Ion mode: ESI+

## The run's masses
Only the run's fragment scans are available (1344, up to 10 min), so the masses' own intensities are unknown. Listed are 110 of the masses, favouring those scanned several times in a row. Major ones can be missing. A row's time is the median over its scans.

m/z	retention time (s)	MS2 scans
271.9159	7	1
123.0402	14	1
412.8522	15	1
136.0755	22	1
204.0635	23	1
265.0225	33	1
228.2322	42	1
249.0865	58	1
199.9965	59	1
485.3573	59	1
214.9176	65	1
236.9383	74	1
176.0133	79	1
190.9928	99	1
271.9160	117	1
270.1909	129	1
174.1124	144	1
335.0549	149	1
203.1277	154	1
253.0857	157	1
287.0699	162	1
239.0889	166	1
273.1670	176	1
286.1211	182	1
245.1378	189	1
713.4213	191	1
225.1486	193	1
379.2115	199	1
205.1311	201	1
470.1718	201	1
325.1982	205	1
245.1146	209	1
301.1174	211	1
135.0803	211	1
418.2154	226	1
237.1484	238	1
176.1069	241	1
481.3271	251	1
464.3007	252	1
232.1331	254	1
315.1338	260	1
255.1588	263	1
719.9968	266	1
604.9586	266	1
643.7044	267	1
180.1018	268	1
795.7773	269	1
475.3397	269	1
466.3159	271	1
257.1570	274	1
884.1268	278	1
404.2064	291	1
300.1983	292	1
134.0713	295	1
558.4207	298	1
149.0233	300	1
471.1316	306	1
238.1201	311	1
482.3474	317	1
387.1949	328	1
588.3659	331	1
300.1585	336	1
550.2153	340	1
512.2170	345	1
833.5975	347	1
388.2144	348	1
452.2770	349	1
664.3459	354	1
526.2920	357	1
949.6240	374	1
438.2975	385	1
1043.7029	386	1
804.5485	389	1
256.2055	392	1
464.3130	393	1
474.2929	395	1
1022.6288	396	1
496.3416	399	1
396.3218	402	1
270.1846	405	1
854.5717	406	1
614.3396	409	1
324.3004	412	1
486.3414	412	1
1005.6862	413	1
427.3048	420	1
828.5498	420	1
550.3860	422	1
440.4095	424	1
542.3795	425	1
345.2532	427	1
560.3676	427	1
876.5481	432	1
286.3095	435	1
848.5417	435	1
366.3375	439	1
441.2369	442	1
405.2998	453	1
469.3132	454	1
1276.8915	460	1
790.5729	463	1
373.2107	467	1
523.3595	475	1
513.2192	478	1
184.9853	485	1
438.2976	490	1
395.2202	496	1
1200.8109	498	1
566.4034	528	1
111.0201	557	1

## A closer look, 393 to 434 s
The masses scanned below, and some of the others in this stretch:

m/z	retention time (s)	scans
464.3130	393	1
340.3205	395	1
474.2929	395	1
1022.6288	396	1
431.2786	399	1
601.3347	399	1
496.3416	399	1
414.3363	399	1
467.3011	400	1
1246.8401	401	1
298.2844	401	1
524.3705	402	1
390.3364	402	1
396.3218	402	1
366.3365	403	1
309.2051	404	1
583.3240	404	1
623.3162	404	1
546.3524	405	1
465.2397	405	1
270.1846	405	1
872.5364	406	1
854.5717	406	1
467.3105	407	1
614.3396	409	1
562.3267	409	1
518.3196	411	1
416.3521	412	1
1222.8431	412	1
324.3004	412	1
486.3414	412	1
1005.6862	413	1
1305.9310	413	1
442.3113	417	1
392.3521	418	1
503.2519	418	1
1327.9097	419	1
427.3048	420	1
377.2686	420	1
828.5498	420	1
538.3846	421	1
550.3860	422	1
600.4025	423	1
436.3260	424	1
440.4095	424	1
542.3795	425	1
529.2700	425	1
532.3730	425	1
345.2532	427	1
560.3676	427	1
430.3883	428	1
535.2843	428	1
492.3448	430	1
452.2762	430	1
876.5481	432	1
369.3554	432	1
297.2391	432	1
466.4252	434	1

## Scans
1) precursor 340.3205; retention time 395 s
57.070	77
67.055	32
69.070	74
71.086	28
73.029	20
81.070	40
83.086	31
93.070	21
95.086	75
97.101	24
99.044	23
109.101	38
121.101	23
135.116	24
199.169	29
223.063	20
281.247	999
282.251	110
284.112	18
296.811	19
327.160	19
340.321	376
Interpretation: Probably FA 16:1 ester of choline, C21H42NO2, as [M]+.
Fragment ions: 340.321 C21H42NO2+ (precursor); 281.247 C18H33O2+ (C3H9N lost); 95.086 C7H11+; 69.070 C5H9+; 57.070 C4H9+

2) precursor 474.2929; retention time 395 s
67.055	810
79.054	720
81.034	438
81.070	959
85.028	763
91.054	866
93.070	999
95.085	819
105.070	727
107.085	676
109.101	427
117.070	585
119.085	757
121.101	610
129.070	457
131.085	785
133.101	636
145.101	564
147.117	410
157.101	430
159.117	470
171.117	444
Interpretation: Best ion formula, uncertain: C22H46NNaO6P+. A better scan would help confirm this.
Fragment ions: 171.117 C13H15+; 159.117 C12H15+; 157.101 C12H13+; 147.117 C11H15+; 145.101 C11H13+; 133.101 C10H13+; 131.085 C10H11+; 129.070 C10H9+; 121.101 C9H13+; 119.085 C9H11+; 117.070 C9H9+; 109.101 C8H13+; 107.085 C8H11+; 105.070 C8H9+; 95.085 C7H11+; 93.070 C7H9+; 91.054 C7H7+; 85.028 C4H5O2+; 81.070 C6H9+; 81.034 C5H5O+; 79.054 C6H7+; 67.055 C5H7+

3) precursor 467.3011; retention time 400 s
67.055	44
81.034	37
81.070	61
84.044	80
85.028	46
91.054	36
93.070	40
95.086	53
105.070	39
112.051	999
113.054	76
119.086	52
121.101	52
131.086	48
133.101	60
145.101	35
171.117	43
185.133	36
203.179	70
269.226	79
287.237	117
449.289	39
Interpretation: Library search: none. Tentative formulas, best first: C27H39N4O3+, score 0.69. The first would be C27H38N4O3 as [M+H]+. Under C27H39N4O3+: fragments: 287.237 C20H31O+, 269.226 C20H29+, 203.179 C15H23+, 171.117 C13H15+, 133.101 C10H13+, 131.086 C10H11+, 121.101 C9H13+, 119.086 C9H11+, 112.051 C4H6N3O+, 95.086 C7H11+, 85.028 C4H5O2+, 84.044 C4H6NO+, 81.070 C6H9+, 67.055 C5H7+.

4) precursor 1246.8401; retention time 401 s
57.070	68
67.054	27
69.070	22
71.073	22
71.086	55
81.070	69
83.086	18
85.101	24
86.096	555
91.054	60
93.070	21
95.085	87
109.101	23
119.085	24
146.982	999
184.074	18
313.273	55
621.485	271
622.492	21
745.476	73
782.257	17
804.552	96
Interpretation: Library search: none. No formula scored well. By mass alone: 95.085 C7H11+, 91.054 C7H7+, 86.096 C5H12N+, 81.070 C6H9+, 71.086 C5H11+, 57.070 C4H9+.

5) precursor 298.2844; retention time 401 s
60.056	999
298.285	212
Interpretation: Ion C17H36N3O+, likely [M+H]+ of C17H35N3O; structure open. A better scan would help confirm this.
Structure candidates for C17H35N3O [M+H]+, most likely first: N-(diaminomethylidene)hexadecanamide, CCCCCCCCCCCCCCCC(=O)N=C(N)N (0.11); other (0.89)

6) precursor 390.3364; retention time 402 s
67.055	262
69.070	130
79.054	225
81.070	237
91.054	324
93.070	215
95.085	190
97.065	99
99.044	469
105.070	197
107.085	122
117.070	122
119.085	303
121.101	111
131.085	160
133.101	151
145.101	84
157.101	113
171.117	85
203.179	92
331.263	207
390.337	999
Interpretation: Probably FA 20:4 ester of choline, C25H44NO2, as [M]+.
Fragment ions: 390.337 C25H44NO2+ (precursor); 331.263 C22H35O2+ (C3H9N lost); 203.179 C15H23+; 171.117 C13H15+; 157.101 C12H13+; 145.101 C11H13+; 133.101 C10H13+; 131.085 C10H11+; 121.101 C9H13+; 119.085 C9H11+; 117.070 C9H9+; 107.085 C8H11+; 105.070 C8H9+; 99.044 C5H7O2+; 97.065 C6H9O+; 95.085 C7H11+; 93.070 C7H9+; 91.054 C7H7+; 81.070 C6H9+; 79.054 C6H7+; 69.070 C5H9+; 67.055 C5H7+

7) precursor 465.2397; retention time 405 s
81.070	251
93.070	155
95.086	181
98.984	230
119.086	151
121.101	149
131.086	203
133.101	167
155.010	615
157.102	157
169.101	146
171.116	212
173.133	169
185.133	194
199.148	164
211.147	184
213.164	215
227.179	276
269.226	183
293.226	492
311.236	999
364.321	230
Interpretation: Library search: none. Tentative formulas, best first: C25H38O6P+, score 0.24. By mass alone: 173.133 C13H17+, 171.116 C13H15+, 169.101 C13H13+, 157.102 C12H13+, 133.101 C10H13+, 131.086 C10H11+, 121.101 C9H13+, 119.086 C9H11+, 95.086 C7H11+, 93.070 C7H9+, 81.070 C6H9+.

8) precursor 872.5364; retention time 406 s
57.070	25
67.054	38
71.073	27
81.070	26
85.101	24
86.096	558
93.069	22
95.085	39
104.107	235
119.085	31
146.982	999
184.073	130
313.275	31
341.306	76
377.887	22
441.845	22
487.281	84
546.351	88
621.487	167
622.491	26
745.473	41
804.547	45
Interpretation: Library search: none. No formula scored well. By mass alone: 104.107 C5H14NO+, 86.096 C5H12N+.

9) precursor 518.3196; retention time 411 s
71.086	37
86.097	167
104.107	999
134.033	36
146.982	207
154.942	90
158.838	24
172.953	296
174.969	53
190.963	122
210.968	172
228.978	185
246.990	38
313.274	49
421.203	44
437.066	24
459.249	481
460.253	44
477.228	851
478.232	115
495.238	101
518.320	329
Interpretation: A weak lead: LPC 16:0, C24H50NO7P, [M+Na]+.
Fragment ions: 518.320 C24H50NNaO7P+ (precursor); 459.249 C21H41NaO7P+ (C3H9N lost); 313.274 C19H37O3+; 146.982 C2H5NaO4P+; 104.107 C5H14NO+; 86.097 C5H12N+

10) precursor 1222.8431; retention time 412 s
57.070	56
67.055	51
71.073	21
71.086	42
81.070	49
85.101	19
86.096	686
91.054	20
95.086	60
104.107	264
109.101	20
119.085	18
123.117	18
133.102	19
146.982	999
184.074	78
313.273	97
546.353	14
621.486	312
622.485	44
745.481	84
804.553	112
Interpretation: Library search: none. No formula scored well. By mass alone: 104.107 C5H14NO+, 95.086 C7H11+, 86.096 C5H12N+, 67.055 C5H7+, 57.070 C4H9+.

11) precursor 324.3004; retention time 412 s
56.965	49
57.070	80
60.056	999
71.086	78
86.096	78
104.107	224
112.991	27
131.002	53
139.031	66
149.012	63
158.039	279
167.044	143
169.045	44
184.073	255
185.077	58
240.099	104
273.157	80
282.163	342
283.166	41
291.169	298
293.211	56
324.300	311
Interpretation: Best ion formula, uncertain: C19H38N3O+. A better scan would help confirm this.

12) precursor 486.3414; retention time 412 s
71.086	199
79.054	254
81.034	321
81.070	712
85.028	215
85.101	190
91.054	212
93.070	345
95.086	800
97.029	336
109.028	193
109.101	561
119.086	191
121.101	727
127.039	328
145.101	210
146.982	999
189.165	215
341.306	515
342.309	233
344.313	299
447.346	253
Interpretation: Ion C26H48NO7+, likely [M+NH4]+ of C26H44O7; structure open.
Fragment ions: 341.306 C21H41O3+; 145.101 C11H13+; 127.039 C6H7O3+; 121.101 C9H13+; 119.086 C9H11+; 109.101 C8H13+; 109.028 C6H5O2+; 97.029 C5H5O2+; 95.086 C7H11+; 93.070 C7H9+; 91.054 C7H7+; 85.101 C6H13+; 85.028 C4H5O2+; 81.070 C6H9+; 81.034 C5H5O+; 79.054 C6H7+; 71.086 C5H11+

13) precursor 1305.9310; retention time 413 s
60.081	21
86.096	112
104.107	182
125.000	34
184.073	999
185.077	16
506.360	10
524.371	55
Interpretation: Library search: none. No formula scored well. By mass alone: 104.107 C5H14NO+, 86.096 C5H12N+.

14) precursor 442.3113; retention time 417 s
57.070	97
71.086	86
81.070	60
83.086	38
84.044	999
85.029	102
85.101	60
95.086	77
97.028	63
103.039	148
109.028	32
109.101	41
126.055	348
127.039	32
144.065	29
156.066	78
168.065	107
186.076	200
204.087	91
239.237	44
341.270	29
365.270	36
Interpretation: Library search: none. No formula scored well. By mass alone: 168.065 C8H10NO3+, 156.066 C7H10NO3+, 126.055 C6H8NO2+, 103.039 C4H7O3+, 97.028 C5H5O2+, 95.086 C7H11+, 85.101 C6H13+, 85.029 C4H5O2+, 84.044 C4H6NO+, 81.070 C6H9+, 71.086 C5H11+, 57.070 C4H9+.

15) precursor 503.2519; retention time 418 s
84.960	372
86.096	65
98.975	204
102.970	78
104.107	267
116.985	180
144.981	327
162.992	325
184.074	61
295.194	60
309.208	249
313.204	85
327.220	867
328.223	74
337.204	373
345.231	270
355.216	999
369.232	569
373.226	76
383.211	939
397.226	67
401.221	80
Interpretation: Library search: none. No formula scored well. Mass differences fit C6H8O6 to 327.220. By mass alone: 104.107 C5H14NO+, 86.096 C5H12N+.

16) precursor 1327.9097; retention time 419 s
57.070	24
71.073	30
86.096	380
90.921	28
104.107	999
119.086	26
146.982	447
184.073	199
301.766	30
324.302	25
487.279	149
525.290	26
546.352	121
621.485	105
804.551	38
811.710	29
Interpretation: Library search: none. No formula scored well. By mass alone: 104.107 C5H14NO+, 86.096 C5H12N+.

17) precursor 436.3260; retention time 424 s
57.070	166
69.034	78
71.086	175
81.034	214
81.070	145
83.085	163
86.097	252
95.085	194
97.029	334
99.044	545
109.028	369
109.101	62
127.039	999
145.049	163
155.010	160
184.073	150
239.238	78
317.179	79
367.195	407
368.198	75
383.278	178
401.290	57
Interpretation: Best ion formula, uncertain: C22H46NO7+.
Fragment ions: 401.290 C22H41O6+ (H2O + NH3 lost); 383.278 C22H39O5+ (2 H2O + NH3 lost); 145.049 C6H9O4+; 127.039 C6H7O3+; 109.101 C8H13+; 109.028 C6H5O2+; 99.044 C5H7O2+; 97.029 C5H5O2+; 95.085 C7H11+; 83.085 C6H11+; 81.070 C6H9+; 81.034 C5H5O+; 71.086 C5H11+; 69.034 C4H5O+; 57.070 C4H9+

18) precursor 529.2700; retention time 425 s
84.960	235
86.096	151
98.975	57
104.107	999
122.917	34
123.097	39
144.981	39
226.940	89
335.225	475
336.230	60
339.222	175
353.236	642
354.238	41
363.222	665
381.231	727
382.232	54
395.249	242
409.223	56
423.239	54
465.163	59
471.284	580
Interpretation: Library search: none. No formula scored well. By mass alone: 104.107 C5H14NO+, 86.096 C5H12N+.

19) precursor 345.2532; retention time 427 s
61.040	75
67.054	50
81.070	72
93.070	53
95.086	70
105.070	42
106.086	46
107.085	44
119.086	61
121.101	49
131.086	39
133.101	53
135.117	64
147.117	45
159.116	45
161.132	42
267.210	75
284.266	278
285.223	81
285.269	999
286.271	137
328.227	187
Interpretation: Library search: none. No formula scored well. Mass differences fit NH3 to 328.227. By mass alone: 135.117 C10H15+, 133.101 C10H13+, 119.086 C9H11+, 95.086 C7H11+, 93.070 C7H9+, 81.070 C6H9+, 67.054 C5H7+.

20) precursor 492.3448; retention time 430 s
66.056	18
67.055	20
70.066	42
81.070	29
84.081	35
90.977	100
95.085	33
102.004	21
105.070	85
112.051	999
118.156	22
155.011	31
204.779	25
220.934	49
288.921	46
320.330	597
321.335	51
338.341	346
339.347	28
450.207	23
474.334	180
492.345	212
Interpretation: The ion is C25H51NO6P+. A better scan would help confirm this.
Fragment ions: 492.345 C25H51NO6P+ (precursor); 474.334 C25H49NO5P+ (H2O lost); 338.341 C22H44NO+; 320.330 C22H42N+; 105.070 C8H9+; 70.066 C4H8N+

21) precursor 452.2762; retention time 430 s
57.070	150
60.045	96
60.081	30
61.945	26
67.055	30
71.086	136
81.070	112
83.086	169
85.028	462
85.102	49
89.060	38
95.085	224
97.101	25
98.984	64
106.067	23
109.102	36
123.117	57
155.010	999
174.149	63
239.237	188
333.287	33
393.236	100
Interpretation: Best ion formula, uncertain: C21H43NO7P+.
Fragment ions: 239.237 C16H31O+; 174.149 C9H20NO2+; 155.010 C3H8O5P+; 123.117 C9H15+; 98.984 H4O4P+; 95.085 C7H11+; 85.102 C6H13+; 85.028 C4H5O2+; 83.086 C6H11+; 81.070 C6H9+; 71.086 C5H11+; 60.045 C2H6NO+; 57.070 C4H9+

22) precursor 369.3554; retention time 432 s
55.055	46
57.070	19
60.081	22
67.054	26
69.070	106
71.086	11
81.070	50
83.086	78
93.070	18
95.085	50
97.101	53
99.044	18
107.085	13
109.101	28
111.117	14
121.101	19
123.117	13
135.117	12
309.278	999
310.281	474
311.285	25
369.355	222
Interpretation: Ion C23H46NO2+, likely [M]+ of C23H46NO2; structure open. The selected precursor is its M+1 isotope peak.

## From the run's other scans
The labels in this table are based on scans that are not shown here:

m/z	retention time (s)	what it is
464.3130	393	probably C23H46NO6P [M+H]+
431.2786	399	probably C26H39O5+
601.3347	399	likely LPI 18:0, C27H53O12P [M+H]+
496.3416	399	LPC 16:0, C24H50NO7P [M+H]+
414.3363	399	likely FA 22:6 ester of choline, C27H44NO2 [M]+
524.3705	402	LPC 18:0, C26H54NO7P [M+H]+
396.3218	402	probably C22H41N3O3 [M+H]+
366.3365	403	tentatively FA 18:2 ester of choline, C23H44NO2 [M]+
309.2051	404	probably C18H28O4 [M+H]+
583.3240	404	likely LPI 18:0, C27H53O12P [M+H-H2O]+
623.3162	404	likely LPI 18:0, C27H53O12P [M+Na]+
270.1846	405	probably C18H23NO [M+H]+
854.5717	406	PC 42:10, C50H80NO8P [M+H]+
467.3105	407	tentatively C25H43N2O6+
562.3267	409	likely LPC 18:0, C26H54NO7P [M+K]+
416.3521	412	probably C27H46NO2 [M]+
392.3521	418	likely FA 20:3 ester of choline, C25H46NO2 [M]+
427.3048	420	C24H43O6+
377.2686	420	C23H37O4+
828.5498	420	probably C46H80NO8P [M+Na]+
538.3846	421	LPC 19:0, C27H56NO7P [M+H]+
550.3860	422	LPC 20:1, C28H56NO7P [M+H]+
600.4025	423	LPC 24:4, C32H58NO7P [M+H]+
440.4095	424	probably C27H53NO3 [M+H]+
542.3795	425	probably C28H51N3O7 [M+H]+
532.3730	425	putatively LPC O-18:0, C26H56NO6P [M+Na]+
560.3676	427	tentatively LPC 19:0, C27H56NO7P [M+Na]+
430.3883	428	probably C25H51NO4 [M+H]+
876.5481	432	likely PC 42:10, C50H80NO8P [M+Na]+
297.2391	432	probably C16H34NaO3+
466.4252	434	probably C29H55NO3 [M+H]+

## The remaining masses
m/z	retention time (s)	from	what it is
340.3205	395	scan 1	likely FA 16:1 ester of choline, C21H42NO2 [M]+
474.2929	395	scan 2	tentatively C22H46NNaO6P+
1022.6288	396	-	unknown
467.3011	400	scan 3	unknown
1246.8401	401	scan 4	unknown
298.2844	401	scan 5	probably C17H35N3O [M+H]+
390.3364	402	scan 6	likely FA 20:4 ester of choline, C25H44NO2 [M]+
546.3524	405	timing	probably [M+Na]+ of the molecule that gives 524.3705 (LPC 18:0)
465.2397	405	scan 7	unknown
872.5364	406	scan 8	unknown
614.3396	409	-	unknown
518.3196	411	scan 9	tentatively LPC 16:0, C24H50NO7P [M+Na]+
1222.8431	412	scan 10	unknown
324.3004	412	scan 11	tentatively C19H38N3O+
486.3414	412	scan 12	probably C26H44O7 [M+NH4]+
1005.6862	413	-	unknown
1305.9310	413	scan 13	unknown
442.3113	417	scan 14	unknown
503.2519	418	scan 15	unknown
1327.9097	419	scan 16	unknown
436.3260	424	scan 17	tentatively C22H46NO7+
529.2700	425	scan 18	unknown
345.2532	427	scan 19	unknown
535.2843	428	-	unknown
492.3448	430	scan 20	probably C25H51NO6P+
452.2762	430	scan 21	tentatively C21H43NO7P+
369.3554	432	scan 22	perhaps an isotope peak of C23H46NO2+

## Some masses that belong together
- At 402 s, 2 masses probably come from one molecule, LPC 18:0 (C26H54NO7P): 524.3705 [M+H]+ and 546.3524 [M+Na]+.